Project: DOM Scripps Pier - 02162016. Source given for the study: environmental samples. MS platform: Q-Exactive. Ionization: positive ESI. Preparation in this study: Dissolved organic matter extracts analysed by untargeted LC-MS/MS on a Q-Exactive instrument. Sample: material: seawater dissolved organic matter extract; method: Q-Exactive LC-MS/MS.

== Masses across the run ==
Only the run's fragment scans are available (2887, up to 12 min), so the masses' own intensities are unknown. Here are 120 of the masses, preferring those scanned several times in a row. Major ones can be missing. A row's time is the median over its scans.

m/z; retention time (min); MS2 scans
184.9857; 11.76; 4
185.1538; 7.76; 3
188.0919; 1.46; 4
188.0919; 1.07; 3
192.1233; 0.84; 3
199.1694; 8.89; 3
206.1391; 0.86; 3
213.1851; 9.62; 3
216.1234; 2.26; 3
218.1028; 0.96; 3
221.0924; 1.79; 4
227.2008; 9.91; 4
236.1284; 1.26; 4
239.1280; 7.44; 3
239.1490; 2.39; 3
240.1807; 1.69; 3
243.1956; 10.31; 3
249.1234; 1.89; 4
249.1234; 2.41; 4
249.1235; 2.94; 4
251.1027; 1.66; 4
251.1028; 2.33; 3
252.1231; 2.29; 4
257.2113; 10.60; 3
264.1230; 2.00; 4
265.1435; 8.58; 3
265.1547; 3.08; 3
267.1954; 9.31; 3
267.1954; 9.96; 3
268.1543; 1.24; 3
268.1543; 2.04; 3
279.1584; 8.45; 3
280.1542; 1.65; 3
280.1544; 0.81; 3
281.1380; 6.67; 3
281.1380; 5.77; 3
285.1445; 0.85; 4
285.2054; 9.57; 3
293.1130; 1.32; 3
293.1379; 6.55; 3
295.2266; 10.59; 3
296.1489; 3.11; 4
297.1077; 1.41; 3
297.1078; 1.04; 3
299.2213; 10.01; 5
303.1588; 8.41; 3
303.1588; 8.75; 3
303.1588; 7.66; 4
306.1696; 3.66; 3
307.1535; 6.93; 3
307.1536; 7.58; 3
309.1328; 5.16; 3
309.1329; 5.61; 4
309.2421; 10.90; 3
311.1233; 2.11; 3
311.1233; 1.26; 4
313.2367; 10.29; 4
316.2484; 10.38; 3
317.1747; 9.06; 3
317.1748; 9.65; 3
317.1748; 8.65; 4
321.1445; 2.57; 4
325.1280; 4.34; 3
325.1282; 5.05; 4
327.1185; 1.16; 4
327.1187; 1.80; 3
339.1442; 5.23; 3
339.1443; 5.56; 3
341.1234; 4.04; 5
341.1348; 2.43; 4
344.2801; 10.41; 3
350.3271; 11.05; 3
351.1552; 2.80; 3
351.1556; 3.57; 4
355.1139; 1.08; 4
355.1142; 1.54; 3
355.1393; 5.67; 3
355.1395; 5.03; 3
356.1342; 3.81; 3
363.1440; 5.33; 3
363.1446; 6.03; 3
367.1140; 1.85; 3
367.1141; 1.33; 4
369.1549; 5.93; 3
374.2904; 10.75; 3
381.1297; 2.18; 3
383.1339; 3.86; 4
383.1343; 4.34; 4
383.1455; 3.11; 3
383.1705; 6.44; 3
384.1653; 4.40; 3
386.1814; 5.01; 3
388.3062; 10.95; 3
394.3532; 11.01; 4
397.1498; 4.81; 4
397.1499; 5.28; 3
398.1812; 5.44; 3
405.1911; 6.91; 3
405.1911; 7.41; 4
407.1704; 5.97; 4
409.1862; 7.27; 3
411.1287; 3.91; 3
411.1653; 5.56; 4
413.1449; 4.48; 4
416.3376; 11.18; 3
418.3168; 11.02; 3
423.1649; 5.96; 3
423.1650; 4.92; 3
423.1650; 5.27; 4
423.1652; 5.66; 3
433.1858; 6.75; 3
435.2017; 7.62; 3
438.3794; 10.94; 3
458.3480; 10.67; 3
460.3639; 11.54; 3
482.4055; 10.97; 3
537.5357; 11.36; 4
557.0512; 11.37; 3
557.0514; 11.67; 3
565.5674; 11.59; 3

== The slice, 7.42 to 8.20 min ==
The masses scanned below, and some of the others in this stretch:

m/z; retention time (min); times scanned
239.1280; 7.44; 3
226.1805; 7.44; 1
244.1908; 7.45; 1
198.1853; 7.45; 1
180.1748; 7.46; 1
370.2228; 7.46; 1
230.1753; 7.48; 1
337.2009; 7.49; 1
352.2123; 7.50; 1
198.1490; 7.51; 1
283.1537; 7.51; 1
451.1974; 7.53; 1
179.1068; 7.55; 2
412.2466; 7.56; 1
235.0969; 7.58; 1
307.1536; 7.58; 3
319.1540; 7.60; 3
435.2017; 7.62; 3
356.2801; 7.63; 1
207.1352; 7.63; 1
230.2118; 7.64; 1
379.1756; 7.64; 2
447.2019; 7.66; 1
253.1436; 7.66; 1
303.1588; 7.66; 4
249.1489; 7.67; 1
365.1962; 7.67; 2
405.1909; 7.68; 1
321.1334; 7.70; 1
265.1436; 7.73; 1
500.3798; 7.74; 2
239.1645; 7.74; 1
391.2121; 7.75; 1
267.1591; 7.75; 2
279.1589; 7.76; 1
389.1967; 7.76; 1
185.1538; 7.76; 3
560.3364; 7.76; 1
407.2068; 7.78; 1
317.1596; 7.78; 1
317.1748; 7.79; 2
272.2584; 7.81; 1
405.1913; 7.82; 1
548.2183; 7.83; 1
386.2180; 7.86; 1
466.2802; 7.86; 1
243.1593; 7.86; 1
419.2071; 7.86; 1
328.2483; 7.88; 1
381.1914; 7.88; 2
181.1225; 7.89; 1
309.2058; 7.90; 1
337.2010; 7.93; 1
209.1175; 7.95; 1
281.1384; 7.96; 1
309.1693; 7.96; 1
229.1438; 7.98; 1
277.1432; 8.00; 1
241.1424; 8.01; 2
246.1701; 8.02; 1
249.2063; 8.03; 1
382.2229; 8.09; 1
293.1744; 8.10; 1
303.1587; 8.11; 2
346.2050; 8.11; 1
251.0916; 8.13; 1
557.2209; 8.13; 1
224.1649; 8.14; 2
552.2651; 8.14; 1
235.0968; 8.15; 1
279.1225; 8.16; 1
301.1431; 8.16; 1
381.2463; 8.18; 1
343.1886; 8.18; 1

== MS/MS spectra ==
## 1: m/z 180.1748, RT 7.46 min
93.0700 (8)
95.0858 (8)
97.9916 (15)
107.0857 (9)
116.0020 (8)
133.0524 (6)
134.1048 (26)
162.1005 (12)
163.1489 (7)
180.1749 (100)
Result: The ion is C12H22N+. May be an in-source fragment.

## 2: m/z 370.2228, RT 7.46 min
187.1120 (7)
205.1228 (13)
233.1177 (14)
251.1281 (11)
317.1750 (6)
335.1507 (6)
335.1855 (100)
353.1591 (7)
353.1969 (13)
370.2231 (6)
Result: Ion C19H32NO6+, likely [M+NH4]+ of C19H28O6; structure open.
Peak formulas, by exact mass:
- 187.1120 C13H15O+
- 205.1228 C13H17O2+
- 251.1281 C14H19O4+
- 317.1750 C19H25O4+ (2 H2O + NH3 lost)
- 335.1855 C19H27O5+ (H2O + NH3 lost)
- 353.1969 C19H29O6+ (NH3 lost)
- 370.2231 C19H32NO6+ (precursor)

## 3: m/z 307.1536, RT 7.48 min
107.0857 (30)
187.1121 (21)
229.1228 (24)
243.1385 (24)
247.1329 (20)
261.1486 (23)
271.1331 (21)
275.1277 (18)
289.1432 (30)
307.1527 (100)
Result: The ion is C17H23O5+.
Peak formulas, by exact mass:
- 107.0857 C8H11+
- 187.1121 C13H15O+
- 229.1228 C15H17O2+ (C2H6O3 lost)
- 243.1385 C16H19O2+ (CH2O2 + H2O lost)
- 247.1329 C15H19O3+ (C2H4O2 lost)
- 261.1486 C16H21O3+ (CH2O2 lost)
- 271.1331 C17H19O3+ (2 H2O lost)
- 275.1277 C16H19O4+ (CH4O lost)
- 289.1432 C17H21O4+ (H2O lost)
- 307.1527 C17H23O5+ (precursor)

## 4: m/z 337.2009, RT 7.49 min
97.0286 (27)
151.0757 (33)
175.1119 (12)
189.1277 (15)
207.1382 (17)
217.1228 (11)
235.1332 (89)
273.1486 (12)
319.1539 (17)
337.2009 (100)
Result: The ion is C19H29O5+.
Peak formulas, by exact mass:
- 97.0286 C5H5O2+
- 151.0757 C9H11O2+
- 175.1119 C12H15O+
- 189.1277 C13H17O+
- 207.1382 C13H19O2+
- 217.1228 C14H17O2+
- 235.1332 C14H19O3+
- 273.1486 C17H21O3+
- 337.2009 C19H29O5+ (precursor)

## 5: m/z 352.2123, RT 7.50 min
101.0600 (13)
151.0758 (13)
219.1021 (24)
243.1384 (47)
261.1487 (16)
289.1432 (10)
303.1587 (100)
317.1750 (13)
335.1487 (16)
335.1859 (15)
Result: The ion is C19H30NO5+.
Peak formulas, by exact mass:
- 101.0600 C5H9O2+
- 151.0758 C9H11O2+
- 219.1021 C13H15O3+
- 243.1384 C16H19O2+
- 261.1487 C16H21O3+ (C3H9NO2 lost)
- 289.1432 C17H21O4+
- 303.1587 C18H23O4+
- 317.1750 C19H25O4+ (H2O + NH3 lost)
- 335.1859 C19H27O5+ (NH3 lost)

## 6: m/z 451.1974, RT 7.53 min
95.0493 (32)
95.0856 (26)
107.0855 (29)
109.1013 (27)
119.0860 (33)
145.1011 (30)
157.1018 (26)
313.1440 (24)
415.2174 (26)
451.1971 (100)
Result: Ion formula probably C23H31O9+.
Peak formulas, by exact mass:
- 95.0493 C6H7O+
- 95.0856 C7H11+
- 107.0855 C8H11+
- 109.1013 C8H13+
- 119.0860 C9H11+
- 145.1011 C11H13+
- 157.1018 C12H13+
- 313.1440 C19H21O4+
- 451.1971 C23H31O9+ (precursor)

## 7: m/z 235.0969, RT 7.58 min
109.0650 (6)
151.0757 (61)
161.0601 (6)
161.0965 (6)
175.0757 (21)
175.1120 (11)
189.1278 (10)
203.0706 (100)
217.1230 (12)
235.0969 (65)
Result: The ion is C13H15O4+.
Peak formulas, by exact mass:
- 109.0650 C7H9O+
- 151.0757 C9H11O2+ (C4H4O2 lost)
- 161.0601 C10H9O2+ (C3H6O2 lost)
- 161.0965 C11H13O+ (C2H2O3 lost)
- 175.0757 C11H11O2+ (C2H4O2 lost)
- 203.0706 C12H11O3+ (CH4O lost)
- 235.0969 C13H15O4+ (precursor)

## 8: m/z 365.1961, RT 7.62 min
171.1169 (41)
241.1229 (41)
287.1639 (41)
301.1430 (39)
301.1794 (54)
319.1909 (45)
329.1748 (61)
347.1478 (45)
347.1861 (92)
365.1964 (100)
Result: Ion C20H29O6+, likely [M+H]+ of C20H28O6; structure open. A better scan would help confirm this.
Peak formulas, by exact mass:
- 171.1169 C13H15+
- 287.1639 C18H23O3+ (C2H6O3 lost)
- 301.1430 C18H21O4+
- 301.1794 C19H25O3+ (CH2O2 + H2O lost)
- 319.1909 C19H27O4+ (CH2O2 lost)
- 329.1748 C20H25O4+ (2 H2O lost)
- 347.1861 C20H27O5+ (H2O lost)
- 365.1964 C20H29O6+ (precursor)

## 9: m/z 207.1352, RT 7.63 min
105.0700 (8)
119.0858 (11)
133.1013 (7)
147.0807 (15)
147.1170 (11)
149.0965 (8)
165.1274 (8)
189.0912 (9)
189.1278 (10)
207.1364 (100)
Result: Ion formula probably C11H20NaO2+. This ion alone may not settle the call.

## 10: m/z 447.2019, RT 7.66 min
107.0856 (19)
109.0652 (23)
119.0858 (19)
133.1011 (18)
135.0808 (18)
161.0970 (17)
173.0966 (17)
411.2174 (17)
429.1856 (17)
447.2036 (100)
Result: Ion C24H31O8+, likely [M+H]+ of C24H30O8; structure open.
Peak formulas, by exact mass:
- 107.0856 C8H11+
- 109.0652 C7H9O+
- 119.0858 C9H11+
- 133.1011 C10H13+
- 135.0808 C9H11O+
- 161.0970 C11H13O+
- 173.0966 C12H13O+
- 447.2036 C24H31O8+ (precursor)

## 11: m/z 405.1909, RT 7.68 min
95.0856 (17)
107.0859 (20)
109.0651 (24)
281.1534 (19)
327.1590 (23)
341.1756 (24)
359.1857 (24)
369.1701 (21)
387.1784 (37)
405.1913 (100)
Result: Ion C22H29O7+, likely [M+H]+ of C22H28O7; structure open.
Peak formulas, by exact mass:
- 95.0856 C7H11+
- 107.0859 C8H11+
- 109.0651 C7H9O+
- 281.1534 C19H21O2+
- 327.1590 C20H23O4+ (C2H6O3 lost)
- 341.1756 C21H25O4+ (CH2O2 + H2O lost)
- 359.1857 C21H27O5+ (CH2O2 lost)
- 369.1701 C22H25O5+ (2 H2O lost)
- 405.1913 C22H29O7+ (precursor)

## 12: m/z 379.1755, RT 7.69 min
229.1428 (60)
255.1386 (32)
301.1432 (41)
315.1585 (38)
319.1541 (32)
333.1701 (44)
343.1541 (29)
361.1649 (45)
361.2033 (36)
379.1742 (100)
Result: Ion C20H27O7+, likely [M+H]+ of C20H26O7; structure open.
Peak formulas, by exact mass:
- 255.1386 C17H19O2+
- 301.1432 C18H21O4+ (C2H6O3 lost)
- 319.1541 C18H23O5+ (C2H4O2 lost)
- 333.1701 C19H25O5+ (CH2O2 lost)
- 343.1541 C20H23O5+ (2 H2O lost)
- 361.1649 C20H25O6+ (H2O lost)
- 379.1742 C20H27O7+ (precursor)

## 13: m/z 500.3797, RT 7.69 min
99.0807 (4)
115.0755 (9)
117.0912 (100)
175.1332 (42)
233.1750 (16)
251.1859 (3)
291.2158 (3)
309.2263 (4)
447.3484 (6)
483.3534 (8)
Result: Likely PPG (8), CC(O)COC(C)COC(C)COC(C)COC(C)COC(C)COC(C)COC(C)CO (C24H50O9, [M+NH4]+).
Possible structures for C24H50O9 [M+NH4]+ (probability):
- PPG (8), CC(O)COC(C)COC(C)COC(C)COC(C)COC(C)COC(C)COC(C)CO 77%
- OCCCOCCCOCCCOCCCOCCCOCCCOCCCOCCCO 5%
- CC(O)COC(C)COC(C)COC(C)COCC(C)OCC(C)OCC(C)OCC(C)O 4%
- not listed 14%
Peak formulas, by exact mass:
- 99.0807 C6H11O+
- 115.0755 C6H11O2+
- 117.0912 C6H13O2+
- 175.1332 C9H19O3+
- 233.1750 C12H25O4+
- 483.3534 C24H51O9+ (NH3 lost)

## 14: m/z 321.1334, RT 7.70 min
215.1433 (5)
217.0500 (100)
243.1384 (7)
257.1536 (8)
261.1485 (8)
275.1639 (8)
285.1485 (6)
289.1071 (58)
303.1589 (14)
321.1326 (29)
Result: Ion C17H21O6+, likely [M+H]+ of C17H20O6; structure open.
Peak formulas, by exact mass:
- 215.1433 C15H19O+
- 217.0500 C12H9O4+
- 243.1384 C16H19O2+ (CH2O4 lost)
- 289.1071 C16H17O5+ (CH4O lost)
- 321.1326 C17H21O6+ (precursor)

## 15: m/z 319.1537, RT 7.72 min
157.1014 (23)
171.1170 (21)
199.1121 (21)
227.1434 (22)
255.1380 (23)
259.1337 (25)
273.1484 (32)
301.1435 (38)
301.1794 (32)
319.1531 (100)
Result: Ion C18H23O5+, likely [M+H]+ of C18H22O5; structure open.
Peak formulas, by exact mass:
- 157.1014 C12H13+
- 171.1170 C13H15+
- 199.1121 C14H15O+
- 227.1434 C16H19O+ (C2H4O4 lost)
- 255.1380 C17H19O2+ (CH2O2 + H2O lost)
- 259.1337 C16H19O3+ (C2H4O2 lost)
- 273.1484 C17H21O3+ (CH2O2 lost)
- 301.1435 C18H21O4+ (H2O lost)
- 319.1531 C18H23O5+ (precursor)

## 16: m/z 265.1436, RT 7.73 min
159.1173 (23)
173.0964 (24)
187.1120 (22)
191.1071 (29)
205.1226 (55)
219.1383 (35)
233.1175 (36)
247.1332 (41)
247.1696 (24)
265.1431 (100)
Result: The ion is C15H21O4+.
Peak formulas, by exact mass:
- 159.1173 C12H15+
- 173.0964 C12H13O+ (C3H8O3 lost)
- 187.1120 C13H15O+ (C2H6O3 lost)
- 191.1071 C12H15O2+ (C3H6O2 lost)
- 205.1226 C13H17O2+ (C2H4O2 lost)
- 219.1383 C14H19O2+ (CH2O2 lost)
- 233.1175 C14H17O3+ (CH4O lost)
- 247.1332 C15H19O3+ (H2O lost)
- 265.1431 C15H21O4+ (precursor)

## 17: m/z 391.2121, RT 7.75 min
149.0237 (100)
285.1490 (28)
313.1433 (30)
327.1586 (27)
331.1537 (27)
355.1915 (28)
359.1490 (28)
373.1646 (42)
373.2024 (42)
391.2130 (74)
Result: Ion C22H31O6+, likely [M+H]+ of C22H30O6; structure open.
Possible structures for C22H30O6 [M+H]+ (probability):
- Neoquassin, COC1=CC(C)C2CC3OC(O)CC4C(C)=C(OC)C(=O)C(C2(C)C1=O)C34C 37%
- not listed 63%
Peak formulas, by exact mass:
- 149.0237 C8H5O3+
- 285.1490 C18H21O3+
- 313.1433 C19H21O4+
- 331.1537 C19H23O5+ (C3H8O lost)
- 355.1915 C22H27O4+ (2 H2O lost)
- 373.2024 C22H29O5+ (H2O lost)
- 391.2130 C22H31O6+ (precursor)

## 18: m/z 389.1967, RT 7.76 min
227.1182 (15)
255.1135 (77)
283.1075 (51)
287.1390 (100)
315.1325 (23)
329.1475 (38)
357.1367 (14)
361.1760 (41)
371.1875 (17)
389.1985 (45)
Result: Ion C22H29O6+, likely [M+H]+ of C22H28O6; structure open. Some main peaks are unassigned, so the spectrum may be mixed.

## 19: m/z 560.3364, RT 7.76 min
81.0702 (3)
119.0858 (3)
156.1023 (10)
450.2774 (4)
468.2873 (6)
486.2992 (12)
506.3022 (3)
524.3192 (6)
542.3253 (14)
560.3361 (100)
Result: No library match. Candidate ion formulas, none certain: C28H51NO8P+, score 0.42. Neutral losses: H2O to 542.3253. Small ions: 156.1023 C8H14NO2+, 119.0858 C9H11+, 81.0702 C6H9+.

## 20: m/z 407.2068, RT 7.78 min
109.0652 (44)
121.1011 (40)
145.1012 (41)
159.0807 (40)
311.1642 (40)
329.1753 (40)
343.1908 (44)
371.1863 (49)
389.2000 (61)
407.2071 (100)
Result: Ion C22H31O7+, likely [M+H]+ of C22H30O7; structure open.
Possible structures for C22H30O7 [M+H]+ (probability):
- COC1=C(C)C2(O)CC(=O)OC3CC4C(C)CC(O)C(=O)C4(C)C(C)(C1=O)C32C 8%
- COC1=CC(C)C2CC3OC(O)C(O)C4C(C)=C(OC)C(=O)C(C2(C)C1=O)C34C 5%
- Picrasin E, COC1=CC(C)C2CC3OC(=O)CC4(O)C(C)C5OCOC5C(C2(C)C1=O)C34C 4%
- not listed 83%
Peak formulas, by exact mass:
- 109.0652 C7H9O+
- 121.1011 C9H13+
- 145.1012 C11H13+
- 159.0807 C11H11O+
- 311.1642 C20H23O3+
- 329.1753 C20H25O4+ (C2H6O3 lost)
- 343.1908 C21H27O4+ (CH2O2 + H2O lost)
- 371.1863 C22H27O5+ (2 H2O lost)
- 407.2071 C22H31O7+ (precursor)

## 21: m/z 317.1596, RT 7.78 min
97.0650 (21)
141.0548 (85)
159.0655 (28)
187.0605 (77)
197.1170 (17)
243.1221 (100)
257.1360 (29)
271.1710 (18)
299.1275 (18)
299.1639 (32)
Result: Ion formula probably C15H25O7+.
Peak formulas, by exact mass:
- 97.0650 C6H9O+
- 141.0548 C7H9O3+
- 159.0655 C7H11O4+
- 187.0605 C8H11O5+
- 197.1170 C11H17O3+
- 243.1221 C12H19O5+ (C3H6O2 lost)

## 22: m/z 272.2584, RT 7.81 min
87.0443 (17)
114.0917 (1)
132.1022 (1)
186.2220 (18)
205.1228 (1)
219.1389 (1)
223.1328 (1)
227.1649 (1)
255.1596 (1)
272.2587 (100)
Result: Likely 3-carboxypropyl-decyl-dimethylazanium, CCCCCCCCCC[N+](C)(C)CCCC(=O)O or a close isomer (C16H34NO2, [M]+). Likely class: Fatty Acyls.
Peak formulas, by exact mass:
- 87.0443 C4H7O2+
- 132.1022 C6H14NO2+
- 186.2220 C12H28N+ (C4H6O2 lost)
- 272.2587 C16H34NO2+ (precursor)

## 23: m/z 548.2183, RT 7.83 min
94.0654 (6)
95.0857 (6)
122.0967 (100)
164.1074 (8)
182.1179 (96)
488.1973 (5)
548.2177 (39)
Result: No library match. Candidate ion formulas, none certain: C20H38NO16+, score 0.60; C24H40NO9P2+, score 0.18; C33H30N3O5+, score 0.17. If C20H38NO16+: assigned product ions: 488.1973 C18H34NO14+, 182.1179 C10H16NO2+, 164.1074 C10H14NO+, 95.0857 C7H11+.

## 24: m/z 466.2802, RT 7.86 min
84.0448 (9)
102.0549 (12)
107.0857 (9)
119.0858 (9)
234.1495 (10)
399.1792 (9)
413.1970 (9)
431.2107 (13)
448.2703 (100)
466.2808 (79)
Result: The ion is C25H40NO7+.
Peak formulas, by exact mass:
- 84.0448 C4H6NO+
- 102.0549 C4H8NO2+
- 107.0857 C8H11+
- 119.0858 C9H11+
- 234.1495 C14H20NO2+
- 448.2703 C25H38NO6+ (H2O lost)
- 466.2808 C25H40NO7+ (precursor)

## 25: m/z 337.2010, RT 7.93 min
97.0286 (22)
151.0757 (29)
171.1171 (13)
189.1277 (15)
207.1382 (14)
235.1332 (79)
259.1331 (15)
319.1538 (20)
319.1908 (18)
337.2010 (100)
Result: The ion is C19H29O5+.
Peak formulas, by exact mass:
- 97.0286 C5H5O2+
- 151.0757 C9H11O2+
- 171.1171 C13H15+
- 189.1277 C13H17O+
- 207.1382 C13H19O2+
- 235.1332 C14H19O3+
- 259.1331 C16H19O3+
- 319.1908 C19H27O4+ (H2O lost)
- 337.2010 C19H29O5+ (precursor)

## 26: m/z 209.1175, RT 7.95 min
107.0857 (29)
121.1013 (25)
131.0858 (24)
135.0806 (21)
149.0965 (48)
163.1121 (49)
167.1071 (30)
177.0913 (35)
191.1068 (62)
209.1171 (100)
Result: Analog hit: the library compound | CC(C(=O)O)=C1CCC2(C)CCC(=O)C(C)C2C1=O | [M+H]+ | delta -56.0262 | -C3H4O. (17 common, 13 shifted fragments) Likely C12H16O3, observed as [M+H]+. Treat the relationship as a lead only.
Peak formulas, by exact mass:
- 107.0857 C8H11+
- 121.1013 C9H13+ (C3H4O3 lost)
- 131.0858 C10H11+ (C2H6O3 lost)
- 135.0806 C9H11O+ (C3H6O2 lost)
- 149.0965 C10H13O+ (C2H4O2 lost)
- 163.1121 C11H15O+ (CH2O2 lost)
- 177.0913 C11H13O2+ (CH4O lost)
- 191.1068 C12H15O2+ (H2O lost)
- 209.1171 C12H17O3+ (precursor)

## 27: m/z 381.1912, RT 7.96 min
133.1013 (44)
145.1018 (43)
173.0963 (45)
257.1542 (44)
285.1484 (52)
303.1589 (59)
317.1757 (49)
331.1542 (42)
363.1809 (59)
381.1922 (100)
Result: Ion C20H29O7+, likely [M+H]+ of C20H28O7; structure open.
Peak formulas, by exact mass:
- 133.1013 C10H13+
- 145.1018 C11H13+
- 173.0963 C12H13O+
- 257.1542 C17H21O2+
- 285.1484 C18H21O3+
- 303.1589 C18H23O4+ (C2H6O3 lost)
- 317.1757 C19H25O4+ (CH2O2 + H2O lost)
- 331.1542 C19H23O5+
- 363.1809 C20H27O6+ (H2O lost)
- 381.1922 C20H29O7+ (precursor)

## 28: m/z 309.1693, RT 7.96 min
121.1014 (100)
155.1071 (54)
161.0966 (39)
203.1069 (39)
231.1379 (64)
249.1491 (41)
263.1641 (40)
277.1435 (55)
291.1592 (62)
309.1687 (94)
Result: The ion is C17H25O5+.
Peak formulas, by exact mass:
- 121.1014 C9H13+
- 155.1071 C9H15O2+
- 161.0966 C11H13O+
- 203.1069 C13H15O2+
- 231.1379 C15H19O2+ (C2H6O3 lost)
- 249.1491 C15H21O3+ (C2H4O2 lost)
- 263.1641 C16H23O3+ (CH2O2 lost)
- 277.1435 C16H21O4+ (CH4O lost)
- 291.1592 C17H23O4+ (H2O lost)
- 309.1687 C17H25O5+ (precursor)

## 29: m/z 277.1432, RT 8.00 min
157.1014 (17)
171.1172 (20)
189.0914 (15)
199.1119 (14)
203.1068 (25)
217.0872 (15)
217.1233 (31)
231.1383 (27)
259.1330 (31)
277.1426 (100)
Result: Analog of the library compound (CC(C(=O)O)=C1CCC2(C)CCC(=O)C(C)C2C1=O); mass difference +12.0000, +C. 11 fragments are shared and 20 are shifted. So [M+H]+ of C16H20O4. The link is tentative.
Peak formulas, by exact mass:
- 157.1014 C12H13+
- 171.1172 C13H15+
- 189.0914 C12H13O2+ (C4H8O2 lost)
- 203.1068 C13H15O2+ (C3H6O2 lost)
- 217.1233 C14H17O2+ (C2H4O2 lost)
- 231.1383 C15H19O2+ (CH2O2 lost)
- 259.1330 C16H19O3+ (H2O lost)
- 277.1426 C16H21O4+ (precursor)

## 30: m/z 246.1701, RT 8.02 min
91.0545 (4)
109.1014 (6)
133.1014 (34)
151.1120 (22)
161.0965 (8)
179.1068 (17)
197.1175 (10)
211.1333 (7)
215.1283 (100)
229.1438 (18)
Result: The ion is C12H24NO4+.
Peak formulas, by exact mass:
- 109.1014 C8H13+
- 133.1014 C10H13+
- 151.1120 C10H15O+
- 161.0965 C11H13O+
- 179.1068 C11H15O2+
- 197.1175 C11H17O3+
- 211.1333 C12H19O3+ (H2O + NH3 lost)
- 215.1283 C11H19O4+ (CH5N lost)
- 229.1438 C12H21O4+ (NH3 lost)

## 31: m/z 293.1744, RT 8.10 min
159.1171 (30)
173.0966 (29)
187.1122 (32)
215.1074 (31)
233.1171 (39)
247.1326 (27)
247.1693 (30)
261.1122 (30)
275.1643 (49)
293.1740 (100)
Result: The ion is C17H25O4+.
Peak formulas, by exact mass:
- 159.1171 C12H15+
- 173.0966 C12H13O+
- 187.1122 C13H15O+
- 215.1074 C14H15O2+
- 233.1171 C14H17O3+ (C3H8O lost)
- 247.1326 C15H19O3+ (C2H6O lost)
- 247.1693 C16H23O2+ (CH2O2 lost)
- 275.1643 C17H23O3+ (H2O lost)
- 293.1740 C17H25O4+ (precursor)

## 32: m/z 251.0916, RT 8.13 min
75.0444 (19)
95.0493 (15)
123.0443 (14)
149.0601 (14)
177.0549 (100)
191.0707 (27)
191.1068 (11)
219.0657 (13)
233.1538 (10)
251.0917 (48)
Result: The ion is C13H15O5+.
Peak formulas, by exact mass:
- 75.0444 C3H7O2+
- 95.0493 C6H7O+
- 123.0443 C7H7O2+
- 149.0601 C9H9O2+
- 177.0549 C10H9O3+ (C3H6O2 lost)
- 191.0707 C11H11O3+ (C2H4O2 lost)
- 219.0657 C12H11O4+ (CH4O lost)
- 251.0917 C13H15O5+ (precursor)

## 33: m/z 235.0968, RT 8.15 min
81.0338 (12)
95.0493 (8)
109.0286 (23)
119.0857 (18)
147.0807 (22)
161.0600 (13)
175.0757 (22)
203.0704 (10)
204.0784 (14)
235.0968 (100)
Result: The ion is C13H15O4+.
Peak formulas, by exact mass:
- 81.0338 C5H5O+
- 95.0493 C6H7O+
- 109.0286 C6H5O2+
- 119.0857 C9H11+
- 147.0807 C10H11O+ (C3H4O3 lost)
- 161.0600 C10H9O2+ (C3H6O2 lost)
- 175.0757 C11H11O2+ (C2H4O2 lost)
- 203.0704 C12H11O3+ (CH4O lost)
- 204.0784 C12H12O3+•
- 235.0968 C13H15O4+ (precursor)

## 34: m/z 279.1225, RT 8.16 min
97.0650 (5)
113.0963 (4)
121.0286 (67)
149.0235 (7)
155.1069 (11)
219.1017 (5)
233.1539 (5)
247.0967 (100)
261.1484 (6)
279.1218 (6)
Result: Ion C15H19O5+, likely [M+H]+ of C15H18O5; structure open.
Peak formulas, by exact mass:
- 97.0650 C6H9O+
- 113.0963 C7H13O+
- 121.0286 C7H5O2+
- 149.0235 C8H5O3+
- 155.1069 C9H15O2+
- 219.1017 C13H15O3+ (C2H4O2 lost)
- 247.0967 C14H15O4+ (CH4O lost)
- 279.1218 C15H19O5+ (precursor)

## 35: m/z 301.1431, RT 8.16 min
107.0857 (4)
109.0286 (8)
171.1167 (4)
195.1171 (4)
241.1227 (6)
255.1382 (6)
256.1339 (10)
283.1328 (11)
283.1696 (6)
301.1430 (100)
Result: The ion is C18H21O4+.
Peak formulas, by exact mass:
- 107.0857 C8H11+
- 109.0286 C6H5O2+
- 171.1167 C13H15+
- 195.1171 C15H15+
- 241.1227 C16H17O2+ (C2H4O2 lost)
- 255.1382 C17H19O2+ (CH2O2 lost)
- 283.1328 C18H19O3+ (H2O lost)
- 301.1430 C18H21O4+ (precursor)

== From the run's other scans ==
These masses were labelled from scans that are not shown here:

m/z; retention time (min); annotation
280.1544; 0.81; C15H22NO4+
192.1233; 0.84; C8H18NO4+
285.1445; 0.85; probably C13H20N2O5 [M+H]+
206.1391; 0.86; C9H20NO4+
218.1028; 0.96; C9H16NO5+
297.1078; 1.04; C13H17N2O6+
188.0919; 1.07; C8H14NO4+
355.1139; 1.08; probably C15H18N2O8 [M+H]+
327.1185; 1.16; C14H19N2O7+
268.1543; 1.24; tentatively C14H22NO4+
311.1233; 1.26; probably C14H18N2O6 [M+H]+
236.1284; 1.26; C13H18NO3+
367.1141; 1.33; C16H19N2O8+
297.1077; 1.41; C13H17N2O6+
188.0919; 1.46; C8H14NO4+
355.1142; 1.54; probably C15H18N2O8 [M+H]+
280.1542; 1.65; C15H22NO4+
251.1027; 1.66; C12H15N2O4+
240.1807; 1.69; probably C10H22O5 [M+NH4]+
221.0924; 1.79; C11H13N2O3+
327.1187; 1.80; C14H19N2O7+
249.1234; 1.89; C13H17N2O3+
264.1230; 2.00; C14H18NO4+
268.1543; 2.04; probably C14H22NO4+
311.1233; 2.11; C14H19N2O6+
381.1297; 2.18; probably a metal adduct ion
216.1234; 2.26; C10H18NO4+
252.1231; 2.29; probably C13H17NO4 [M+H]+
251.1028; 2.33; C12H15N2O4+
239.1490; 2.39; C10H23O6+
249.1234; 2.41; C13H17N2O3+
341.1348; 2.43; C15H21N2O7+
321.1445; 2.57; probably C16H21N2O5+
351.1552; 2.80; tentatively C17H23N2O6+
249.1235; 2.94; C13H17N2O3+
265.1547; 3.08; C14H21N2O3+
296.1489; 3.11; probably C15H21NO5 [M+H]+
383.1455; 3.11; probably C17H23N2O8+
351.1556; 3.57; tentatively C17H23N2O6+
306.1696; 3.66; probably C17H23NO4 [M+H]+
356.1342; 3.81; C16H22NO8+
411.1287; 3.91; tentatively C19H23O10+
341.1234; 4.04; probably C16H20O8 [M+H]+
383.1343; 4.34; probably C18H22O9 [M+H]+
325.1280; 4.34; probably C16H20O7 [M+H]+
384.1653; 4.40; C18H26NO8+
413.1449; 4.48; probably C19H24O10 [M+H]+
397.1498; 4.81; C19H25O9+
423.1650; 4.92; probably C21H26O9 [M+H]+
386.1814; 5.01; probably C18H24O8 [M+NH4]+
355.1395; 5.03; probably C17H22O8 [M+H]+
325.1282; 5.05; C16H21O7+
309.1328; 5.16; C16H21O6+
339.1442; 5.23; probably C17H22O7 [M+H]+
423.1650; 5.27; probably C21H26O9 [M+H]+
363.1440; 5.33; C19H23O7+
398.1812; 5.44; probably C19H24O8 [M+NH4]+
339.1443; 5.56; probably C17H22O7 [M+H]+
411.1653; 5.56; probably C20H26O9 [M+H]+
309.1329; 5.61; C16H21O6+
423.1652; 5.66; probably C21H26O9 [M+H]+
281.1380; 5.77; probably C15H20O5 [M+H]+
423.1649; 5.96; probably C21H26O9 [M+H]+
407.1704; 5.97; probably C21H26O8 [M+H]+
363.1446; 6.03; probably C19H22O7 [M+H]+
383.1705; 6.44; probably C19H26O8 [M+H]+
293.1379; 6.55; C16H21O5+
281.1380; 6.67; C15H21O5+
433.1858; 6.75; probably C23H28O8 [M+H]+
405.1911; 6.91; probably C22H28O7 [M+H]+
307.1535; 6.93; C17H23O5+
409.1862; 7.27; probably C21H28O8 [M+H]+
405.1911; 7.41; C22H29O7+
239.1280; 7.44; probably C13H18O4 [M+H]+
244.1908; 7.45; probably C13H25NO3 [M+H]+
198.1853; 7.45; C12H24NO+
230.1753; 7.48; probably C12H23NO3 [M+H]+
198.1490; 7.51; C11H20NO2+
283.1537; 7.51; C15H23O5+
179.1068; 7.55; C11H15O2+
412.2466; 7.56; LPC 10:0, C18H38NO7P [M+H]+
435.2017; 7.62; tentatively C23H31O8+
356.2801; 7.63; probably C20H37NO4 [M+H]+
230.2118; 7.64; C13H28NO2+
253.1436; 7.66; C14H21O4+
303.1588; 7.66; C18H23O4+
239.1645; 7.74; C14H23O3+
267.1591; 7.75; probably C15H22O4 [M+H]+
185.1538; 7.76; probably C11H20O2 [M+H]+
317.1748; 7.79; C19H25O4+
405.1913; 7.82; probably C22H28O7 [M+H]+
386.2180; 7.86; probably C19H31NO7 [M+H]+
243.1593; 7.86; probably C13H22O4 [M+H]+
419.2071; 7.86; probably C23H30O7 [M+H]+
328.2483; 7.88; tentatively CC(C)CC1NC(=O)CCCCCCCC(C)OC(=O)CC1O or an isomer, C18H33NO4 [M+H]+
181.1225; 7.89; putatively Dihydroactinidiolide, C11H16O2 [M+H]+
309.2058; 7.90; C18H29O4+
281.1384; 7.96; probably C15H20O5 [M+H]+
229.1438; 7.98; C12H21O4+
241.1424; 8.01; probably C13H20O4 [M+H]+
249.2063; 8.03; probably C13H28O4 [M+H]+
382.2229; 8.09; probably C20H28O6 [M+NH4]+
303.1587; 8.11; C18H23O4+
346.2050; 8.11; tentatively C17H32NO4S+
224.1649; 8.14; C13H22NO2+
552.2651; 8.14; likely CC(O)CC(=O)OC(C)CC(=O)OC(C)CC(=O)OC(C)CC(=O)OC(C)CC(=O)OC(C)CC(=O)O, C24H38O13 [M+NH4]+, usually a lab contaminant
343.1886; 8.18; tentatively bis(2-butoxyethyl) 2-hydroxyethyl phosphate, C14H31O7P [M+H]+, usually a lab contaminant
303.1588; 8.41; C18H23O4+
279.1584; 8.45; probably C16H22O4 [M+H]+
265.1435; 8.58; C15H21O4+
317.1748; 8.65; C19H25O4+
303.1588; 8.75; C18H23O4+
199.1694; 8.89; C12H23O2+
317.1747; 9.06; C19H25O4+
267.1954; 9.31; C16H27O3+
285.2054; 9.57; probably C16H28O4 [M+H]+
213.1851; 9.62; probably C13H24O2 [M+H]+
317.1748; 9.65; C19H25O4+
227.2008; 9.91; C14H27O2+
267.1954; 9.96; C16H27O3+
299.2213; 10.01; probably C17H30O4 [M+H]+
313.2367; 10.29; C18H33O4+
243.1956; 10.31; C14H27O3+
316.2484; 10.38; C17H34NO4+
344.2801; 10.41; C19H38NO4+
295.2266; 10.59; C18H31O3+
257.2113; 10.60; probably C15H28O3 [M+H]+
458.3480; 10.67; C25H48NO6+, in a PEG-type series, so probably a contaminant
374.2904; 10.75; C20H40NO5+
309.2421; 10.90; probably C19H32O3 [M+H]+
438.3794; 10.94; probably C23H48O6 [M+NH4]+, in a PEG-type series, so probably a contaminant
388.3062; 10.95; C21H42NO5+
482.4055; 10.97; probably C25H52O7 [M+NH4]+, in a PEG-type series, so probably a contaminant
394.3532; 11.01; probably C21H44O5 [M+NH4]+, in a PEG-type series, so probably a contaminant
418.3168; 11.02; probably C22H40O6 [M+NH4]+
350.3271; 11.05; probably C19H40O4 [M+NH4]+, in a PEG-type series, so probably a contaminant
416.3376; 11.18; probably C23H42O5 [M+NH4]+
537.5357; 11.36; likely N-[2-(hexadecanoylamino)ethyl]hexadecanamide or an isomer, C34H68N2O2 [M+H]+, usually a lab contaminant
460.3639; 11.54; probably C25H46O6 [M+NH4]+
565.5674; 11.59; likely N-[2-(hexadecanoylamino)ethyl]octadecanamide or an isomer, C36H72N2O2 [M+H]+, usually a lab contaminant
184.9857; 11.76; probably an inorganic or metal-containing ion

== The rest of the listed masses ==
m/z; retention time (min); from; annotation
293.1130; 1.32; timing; probably [M+H-H2O]+ of the molecule that gives 311.1233 (C14H18N2O6)
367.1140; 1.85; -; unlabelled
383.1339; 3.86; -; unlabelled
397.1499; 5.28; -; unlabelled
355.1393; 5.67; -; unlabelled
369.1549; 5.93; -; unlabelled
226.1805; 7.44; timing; probably [M+H-H2O]+ of the molecule that gives 244.1908 (C13H25NO3)
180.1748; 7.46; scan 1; probably C12H22N+
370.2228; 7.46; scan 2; probably C19H28O6 [M+NH4]+
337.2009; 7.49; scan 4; C19H29O5+
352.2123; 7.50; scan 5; C19H30NO5+
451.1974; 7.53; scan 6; tentatively C23H31O9+
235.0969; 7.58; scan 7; C13H15O4+
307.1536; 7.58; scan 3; C17H23O5+
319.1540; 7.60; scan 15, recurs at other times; probably C18H22O5 [M+H]+ (perhaps background, or a peak's tail)
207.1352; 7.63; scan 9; tentatively C11H20NaO2+
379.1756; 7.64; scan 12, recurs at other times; probably C20H26O7 [M+H]+ (perhaps background, or a peak's tail)
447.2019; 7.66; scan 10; probably C24H30O8 [M+H]+
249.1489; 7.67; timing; probably [M+H-H2O]+ of the molecule that gives 267.1591 (C15H22O4)
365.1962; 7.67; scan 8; probably C20H28O6 [M+H]+
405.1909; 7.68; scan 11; probably C22H28O7 [M+H]+
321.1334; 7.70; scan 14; probably C17H20O6 [M+H]+
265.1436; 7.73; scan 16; C15H21O4+
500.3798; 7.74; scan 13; likely PPG (8), C24H50O9 [M+NH4]+, usually a lab contaminant
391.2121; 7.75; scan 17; probably C22H30O6 [M+H]+
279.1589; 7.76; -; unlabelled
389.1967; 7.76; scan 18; probably C22H28O6 [M+H]+ (the spectrum may be mixed)
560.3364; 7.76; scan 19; unlabelled
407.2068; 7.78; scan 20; probably C22H30O7 [M+H]+
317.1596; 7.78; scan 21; tentatively C15H25O7+
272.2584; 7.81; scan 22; likely 3-carboxypropyl-decyl-dimethylazanium or an isomer, C16H34NO2 [M]+, usually a lab contaminant
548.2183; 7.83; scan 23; unlabelled
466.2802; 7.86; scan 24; C25H40NO7+
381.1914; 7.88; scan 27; probably C20H28O7 [M+H]+
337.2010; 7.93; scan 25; C19H29O5+
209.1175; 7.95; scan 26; probably C12H16O3 [M+H]+
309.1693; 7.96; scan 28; C17H25O5+
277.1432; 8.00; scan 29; probably C16H20O4 [M+H]+
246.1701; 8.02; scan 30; C12H24NO4+
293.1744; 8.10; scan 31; C17H25O4+
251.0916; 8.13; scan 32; C13H15O5+
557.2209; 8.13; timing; probably [M+Na]+ of the molecule that gives 552.2651 (C24H38O13), usually a lab contaminant
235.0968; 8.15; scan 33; C13H15O4+
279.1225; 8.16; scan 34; probably C15H18O5 [M+H]+
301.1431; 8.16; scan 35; C18H21O4+
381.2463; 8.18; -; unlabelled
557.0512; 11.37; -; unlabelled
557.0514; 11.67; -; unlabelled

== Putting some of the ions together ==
- At 1.26 min, 2 masses probably come from one molecule, C14H18N2O6: 311.1233 [M+H]+ and 293.1130 [M+H-H2O]+.
- At 7.45 min, 2 masses probably come from one molecule, C13H25NO3: 244.1908 [M+H]+ and 226.1805 [M+H-H2O]+.
- At 7.75 min, 2 masses probably come from one molecule, C15H22O4: 267.1591 [M+H]+ and 249.1489 [M+H-H2O]+.
- At 8.14 min, 2 masses probably come from one molecule, likely CC(O)CC(=O)OC(C)CC(=O)OC(C)CC(=O)OC(C)CC(=O)OC(C)CC(=O)OC(C)CC(=O)O (C24H38O13), usually a lab contaminant: 552.2651 [M+NH4]+ and 557.2209 [M+Na]+.